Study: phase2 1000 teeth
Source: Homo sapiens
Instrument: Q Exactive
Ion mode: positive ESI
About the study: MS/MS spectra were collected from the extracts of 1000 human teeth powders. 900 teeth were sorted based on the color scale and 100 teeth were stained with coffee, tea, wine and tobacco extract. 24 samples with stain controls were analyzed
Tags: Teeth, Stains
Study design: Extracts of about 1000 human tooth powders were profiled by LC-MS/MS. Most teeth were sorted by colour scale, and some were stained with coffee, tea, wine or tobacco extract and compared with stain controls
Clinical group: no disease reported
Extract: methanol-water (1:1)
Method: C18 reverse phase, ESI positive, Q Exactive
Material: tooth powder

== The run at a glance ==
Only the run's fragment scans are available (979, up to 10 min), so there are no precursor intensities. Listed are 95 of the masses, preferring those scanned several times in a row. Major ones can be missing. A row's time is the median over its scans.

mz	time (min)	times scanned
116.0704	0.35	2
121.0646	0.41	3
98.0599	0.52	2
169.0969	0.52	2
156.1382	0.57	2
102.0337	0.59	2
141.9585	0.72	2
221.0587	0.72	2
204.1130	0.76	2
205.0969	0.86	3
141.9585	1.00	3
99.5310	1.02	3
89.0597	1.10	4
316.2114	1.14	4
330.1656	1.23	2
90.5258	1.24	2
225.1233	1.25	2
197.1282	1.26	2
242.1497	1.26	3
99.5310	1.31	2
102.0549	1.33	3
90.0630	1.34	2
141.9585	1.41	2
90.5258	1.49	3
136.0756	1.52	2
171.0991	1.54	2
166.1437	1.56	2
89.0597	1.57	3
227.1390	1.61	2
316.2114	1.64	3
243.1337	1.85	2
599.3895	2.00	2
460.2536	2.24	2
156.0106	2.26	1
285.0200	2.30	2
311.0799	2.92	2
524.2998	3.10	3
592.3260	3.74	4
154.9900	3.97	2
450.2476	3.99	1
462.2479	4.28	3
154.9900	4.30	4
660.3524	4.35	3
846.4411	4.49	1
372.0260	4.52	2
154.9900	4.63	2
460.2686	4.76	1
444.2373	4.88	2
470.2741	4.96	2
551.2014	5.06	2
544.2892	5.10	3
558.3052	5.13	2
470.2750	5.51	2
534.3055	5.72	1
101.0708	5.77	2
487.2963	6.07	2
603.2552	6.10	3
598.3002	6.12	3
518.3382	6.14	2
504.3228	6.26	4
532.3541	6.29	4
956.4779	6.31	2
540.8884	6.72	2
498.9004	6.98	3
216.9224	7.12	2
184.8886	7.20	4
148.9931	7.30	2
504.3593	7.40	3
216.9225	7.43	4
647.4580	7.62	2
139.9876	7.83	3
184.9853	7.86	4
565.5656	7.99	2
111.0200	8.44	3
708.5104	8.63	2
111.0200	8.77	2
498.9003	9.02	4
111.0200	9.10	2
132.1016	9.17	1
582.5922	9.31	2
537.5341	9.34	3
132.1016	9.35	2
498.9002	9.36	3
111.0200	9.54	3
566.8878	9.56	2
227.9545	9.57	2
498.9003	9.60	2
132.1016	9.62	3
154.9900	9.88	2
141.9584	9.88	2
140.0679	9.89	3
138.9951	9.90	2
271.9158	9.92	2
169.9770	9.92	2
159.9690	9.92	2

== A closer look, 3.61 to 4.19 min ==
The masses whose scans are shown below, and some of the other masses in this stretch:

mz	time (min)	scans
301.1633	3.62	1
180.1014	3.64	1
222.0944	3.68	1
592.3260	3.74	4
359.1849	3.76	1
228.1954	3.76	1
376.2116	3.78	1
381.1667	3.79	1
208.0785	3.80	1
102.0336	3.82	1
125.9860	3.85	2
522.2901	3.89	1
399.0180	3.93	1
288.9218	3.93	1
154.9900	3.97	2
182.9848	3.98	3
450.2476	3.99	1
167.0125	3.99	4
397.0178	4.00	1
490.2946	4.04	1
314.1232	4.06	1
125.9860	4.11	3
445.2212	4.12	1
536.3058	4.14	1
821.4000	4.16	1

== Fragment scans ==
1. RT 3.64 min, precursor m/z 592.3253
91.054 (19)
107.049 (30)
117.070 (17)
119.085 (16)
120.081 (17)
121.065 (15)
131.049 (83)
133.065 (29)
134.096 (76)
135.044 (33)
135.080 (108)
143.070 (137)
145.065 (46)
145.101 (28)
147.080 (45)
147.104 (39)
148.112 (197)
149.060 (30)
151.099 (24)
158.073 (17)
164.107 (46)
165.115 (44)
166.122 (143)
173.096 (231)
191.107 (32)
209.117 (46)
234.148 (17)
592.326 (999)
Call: Tentative composition C35H46NO7+.
Peak assignments: 592.326 C35H46NO7+ (precursor); 234.148 C14H20NO2+; 209.117 C12H17O3+; 191.107 C12H15O2+; 173.096 C12H13O+; 166.122 C10H16NO+; 165.115 C10H15NO+•; 164.107 C10H14NO+; 151.099 C9H13NO+•; 149.060 C9H9O2+; 148.112 C10H14N+; 147.104 C10H13N+•; 147.080 C10H11O+; 145.101 C11H13+; 145.065 C10H9O+; 143.070 C7H11O3+; 135.080 C9H11O+; 135.044 C8H7O2+; 134.096 C9H12N+; 133.065 C9H9O+; 131.049 C9H7O+; 121.065 C8H9O+; 120.081 C8H10N+; 119.085 C9H11+; 117.070 C9H9+; 107.049 C7H7O+; 91.054 C7H7+

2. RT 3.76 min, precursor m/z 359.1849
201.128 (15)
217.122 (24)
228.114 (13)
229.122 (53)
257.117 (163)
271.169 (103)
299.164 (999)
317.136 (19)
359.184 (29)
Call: The ion is C21H27O5+.
Peak assignments: 359.184 C21H27O5+ (precursor); 299.164 C19H23O3+ (C2H4O2 lost); 271.169 C18H23O2+ (C3H4O3 lost); 257.117 C16H17O3+; 229.122 C15H17O2+

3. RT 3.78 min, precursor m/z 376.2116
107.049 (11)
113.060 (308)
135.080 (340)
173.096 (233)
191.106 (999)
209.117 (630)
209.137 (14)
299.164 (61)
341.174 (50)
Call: The ion is C21H30NO5+. Class: Benzene and substituted derivatives.
Peak assignments: 341.174 C21H25O4+ (H2O + NH3 lost); 299.164 C19H23O3+ (C2H7NO2 lost); 209.117 C12H17O3+; 191.106 C12H15O2+; 173.096 C12H13O+; 135.080 C9H11O+; 113.060 C6H9O2+

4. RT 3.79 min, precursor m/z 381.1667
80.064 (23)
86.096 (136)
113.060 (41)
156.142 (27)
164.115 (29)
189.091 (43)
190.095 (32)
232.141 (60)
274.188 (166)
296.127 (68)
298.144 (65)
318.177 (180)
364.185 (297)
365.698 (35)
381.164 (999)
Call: By mass alone: 113.060 C6H9O2+, 86.096 C5H12N+. Possible markers: 86.096 (leucine or isoleucine immonium).

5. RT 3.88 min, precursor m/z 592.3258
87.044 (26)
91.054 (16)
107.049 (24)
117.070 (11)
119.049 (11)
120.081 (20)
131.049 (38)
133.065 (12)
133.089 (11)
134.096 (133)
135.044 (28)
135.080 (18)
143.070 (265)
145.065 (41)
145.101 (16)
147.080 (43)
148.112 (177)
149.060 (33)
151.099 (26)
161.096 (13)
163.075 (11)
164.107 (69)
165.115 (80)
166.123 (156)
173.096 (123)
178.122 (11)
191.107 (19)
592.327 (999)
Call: Tentative composition C35H46NO7+.
Peak assignments: 592.327 C35H46NO7+ (precursor); 191.107 C12H15O2+; 173.096 C12H13O+; 166.123 C10H16NO+; 165.115 C10H15NO+•; 164.107 C10H14NO+; 163.075 C10H11O2+; 161.096 C11H13O+; 149.060 C9H9O2+; 148.112 C10H14N+; 147.080 C10H11O+; 145.101 C11H13+; 145.065 C10H9O+; 143.070 C7H11O3+; 135.080 C9H11O+; 135.044 C8H7O2+; 134.096 C9H12N+; 133.065 C9H9O+; 131.049 C9H7O+; 120.081 C8H10N+; 119.049 C8H7O+; 107.049 C7H7O+; 91.054 C7H7+; 87.044 C4H7O2+

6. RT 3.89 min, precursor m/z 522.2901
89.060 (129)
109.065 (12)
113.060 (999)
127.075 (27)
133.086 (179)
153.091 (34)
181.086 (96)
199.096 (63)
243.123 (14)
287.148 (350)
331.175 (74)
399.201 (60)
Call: C24H44NO11+; most likely C24H40O11 as [M+NH4]+. No structure assigned. Class: Carboxylic acids and derivatives.
Peak assignments: 331.175 C16H27O7+; 287.148 C14H23O6+; 199.096 C10H15O4+; 181.086 C10H13O3+; 133.086 C6H13O3+; 113.060 C6H9O2+; 89.060 C4H9O2+

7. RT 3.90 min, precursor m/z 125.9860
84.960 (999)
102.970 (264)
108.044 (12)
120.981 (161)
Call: Reads as calcium adduct ion (CaC3H4NO2+).

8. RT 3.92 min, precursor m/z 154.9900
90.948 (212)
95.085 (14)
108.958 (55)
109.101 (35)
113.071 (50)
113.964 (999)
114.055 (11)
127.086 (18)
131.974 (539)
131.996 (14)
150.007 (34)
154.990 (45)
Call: Likely inorganic or metal-containing ion.

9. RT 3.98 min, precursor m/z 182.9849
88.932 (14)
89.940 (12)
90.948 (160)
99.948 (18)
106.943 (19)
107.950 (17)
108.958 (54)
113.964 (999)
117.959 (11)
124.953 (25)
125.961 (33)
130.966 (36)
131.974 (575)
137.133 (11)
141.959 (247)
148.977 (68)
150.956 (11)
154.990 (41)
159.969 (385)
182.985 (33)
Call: Likely inorganic or metal-containing ion.

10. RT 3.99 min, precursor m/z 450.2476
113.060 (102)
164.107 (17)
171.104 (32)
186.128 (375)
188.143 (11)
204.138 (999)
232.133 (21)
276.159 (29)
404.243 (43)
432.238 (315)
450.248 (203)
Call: The ion is C24H36NO7+.
Peak assignments: 450.248 C24H36NO7+ (precursor); 432.238 C24H34NO6+ (H2O lost); 404.243 C23H34NO5+ (CH2O2 lost); 204.138 C13H18NO+; 186.128 C13H16N+; 113.060 C6H9O2+

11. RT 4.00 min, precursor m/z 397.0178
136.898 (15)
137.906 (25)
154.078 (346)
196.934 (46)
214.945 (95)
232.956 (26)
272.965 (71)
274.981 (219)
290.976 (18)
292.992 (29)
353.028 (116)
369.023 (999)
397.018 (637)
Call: Mass differences fit CO to 369.023, CO2 to 353.028. Formula candidates: C19H14BrN2O3+ 0.34.

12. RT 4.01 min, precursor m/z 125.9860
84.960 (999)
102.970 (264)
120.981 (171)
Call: Reads as calcium adduct ion (CaC3H4NO2+).

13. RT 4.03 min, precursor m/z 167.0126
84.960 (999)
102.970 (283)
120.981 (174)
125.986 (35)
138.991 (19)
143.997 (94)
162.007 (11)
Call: Likely inorganic or metal-containing ion.

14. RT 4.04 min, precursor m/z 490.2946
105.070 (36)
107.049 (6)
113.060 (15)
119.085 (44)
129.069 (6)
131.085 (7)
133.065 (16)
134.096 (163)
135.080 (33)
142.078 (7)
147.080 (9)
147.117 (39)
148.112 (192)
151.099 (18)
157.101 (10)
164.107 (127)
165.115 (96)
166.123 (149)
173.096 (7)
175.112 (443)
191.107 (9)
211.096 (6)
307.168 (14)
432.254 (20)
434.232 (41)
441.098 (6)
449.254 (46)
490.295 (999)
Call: Tentative composition C31H40NO4+.
Peak assignments: 490.295 C31H40NO4+ (precursor); 449.254 C28H35NO4+•; 434.232 C27H32NO4+ (C4H8 lost); 432.254 C28H34NO3+ (C3H6O lost); 175.112 C12H15O+; 166.123 C10H16NO+; 165.115 C10H15NO+•; 164.107 C10H14NO+; 148.112 C10H14N+; 147.117 C11H15+; 135.080 C9H11O+; 134.096 C9H12N+; 119.085 C9H11+; 105.070 C8H9+

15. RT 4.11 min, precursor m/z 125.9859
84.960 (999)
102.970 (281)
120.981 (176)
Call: Reads as calcium adduct ion (CaC3H4NO2+).

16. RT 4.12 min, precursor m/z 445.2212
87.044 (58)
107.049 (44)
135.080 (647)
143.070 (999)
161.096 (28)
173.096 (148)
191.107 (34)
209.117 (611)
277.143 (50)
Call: C25H33O7+; most likely C25H32O7 as [M+H]+. No structure assigned.
Peak assignments: 277.143 C16H21O4+; 209.117 C12H17O3+; 173.096 C12H13O+; 143.070 C7H11O3+; 135.080 C9H11O+; 107.049 C7H7O+; 87.044 C4H7O2+
Candidates for C25H32O7 [M+H]+, with the chance of each: C=C(C)C(=O)OCC(O)COc1ccc(C(C)(C)c2ccc(OCC(O)CO)cc2)cc1 (in silico) 19%; CC=CC(=O)OCC(O)COc1ccc(C(C)(C)c2ccc(OCC(O)CO)cc2)cc1 (in silico) 3%; none of these 78%

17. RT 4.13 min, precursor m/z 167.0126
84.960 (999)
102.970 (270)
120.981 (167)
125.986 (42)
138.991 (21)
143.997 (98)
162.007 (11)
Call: Likely inorganic or metal-containing ion.

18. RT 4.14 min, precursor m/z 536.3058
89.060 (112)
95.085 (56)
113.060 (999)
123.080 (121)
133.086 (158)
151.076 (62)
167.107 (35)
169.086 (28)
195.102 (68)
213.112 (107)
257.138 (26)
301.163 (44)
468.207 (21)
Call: C25H46NO11+; most likely C25H42O11 as [M+NH4]+. No structure assigned.
Peak assignments: 301.163 C15H25O6+; 213.112 C11H17O4+; 195.102 C11H15O3+; 151.076 C9H11O2+; 133.086 C6H13O3+; 123.080 C8H11O+; 113.060 C6H9O2+; 95.085 C7H11+; 89.060 C4H9O2+

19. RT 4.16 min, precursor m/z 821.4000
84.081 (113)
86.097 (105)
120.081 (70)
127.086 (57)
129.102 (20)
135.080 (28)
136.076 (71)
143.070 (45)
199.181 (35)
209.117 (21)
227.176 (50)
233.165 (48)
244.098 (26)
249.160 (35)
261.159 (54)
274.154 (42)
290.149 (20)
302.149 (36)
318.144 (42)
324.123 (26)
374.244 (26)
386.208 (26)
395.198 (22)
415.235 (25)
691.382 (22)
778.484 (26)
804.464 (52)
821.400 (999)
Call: By mass alone: 143.070 C7H11O3+, 136.076 C8H10NO+, 135.080 C9H11O+, 129.102 C6H13N2O+, 127.086 C6H11N2O+, 120.081 C8H10N+, 86.097 C5H12N+, 84.081 C5H10N+. Possible markers: 136.076 (tyrosine immonium), 120.081 (phenylalanine immonium), 86.097 (leucine or isoleucine immonium).

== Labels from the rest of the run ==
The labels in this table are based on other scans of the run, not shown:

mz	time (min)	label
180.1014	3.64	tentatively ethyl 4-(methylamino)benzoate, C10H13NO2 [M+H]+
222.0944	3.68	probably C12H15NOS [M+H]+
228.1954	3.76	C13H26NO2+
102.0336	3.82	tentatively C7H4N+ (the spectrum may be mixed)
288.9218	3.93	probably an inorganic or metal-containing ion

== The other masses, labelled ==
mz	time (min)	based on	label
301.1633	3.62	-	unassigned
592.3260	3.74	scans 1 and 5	tentatively C35H46NO7+
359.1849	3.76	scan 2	C21H27O5+
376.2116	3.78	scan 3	C21H30NO5+
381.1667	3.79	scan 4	unassigned
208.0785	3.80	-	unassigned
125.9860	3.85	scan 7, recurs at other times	probably a calcium adduct ion (perhaps background, or a peak's tail)
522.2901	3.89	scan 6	probably C24H40O11 [M+NH4]+
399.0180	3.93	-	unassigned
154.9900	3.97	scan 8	probably an inorganic or metal-containing ion
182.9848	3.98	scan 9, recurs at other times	probably an inorganic or metal-containing ion (perhaps background, or a peak's tail)
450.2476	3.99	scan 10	C24H36NO7+
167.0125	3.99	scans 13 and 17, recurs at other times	probably an inorganic or metal-containing ion (perhaps background, or a peak's tail)
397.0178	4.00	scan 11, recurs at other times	unassigned (perhaps background, or a peak's tail)
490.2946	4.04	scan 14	tentatively C31H40NO4+
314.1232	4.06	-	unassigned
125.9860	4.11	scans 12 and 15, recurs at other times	probably a calcium adduct ion (perhaps background, or a peak's tail)
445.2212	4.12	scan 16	probably C25H32O7 [M+H]+
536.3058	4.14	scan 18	probably C25H42O11 [M+NH4]+
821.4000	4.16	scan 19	unassigned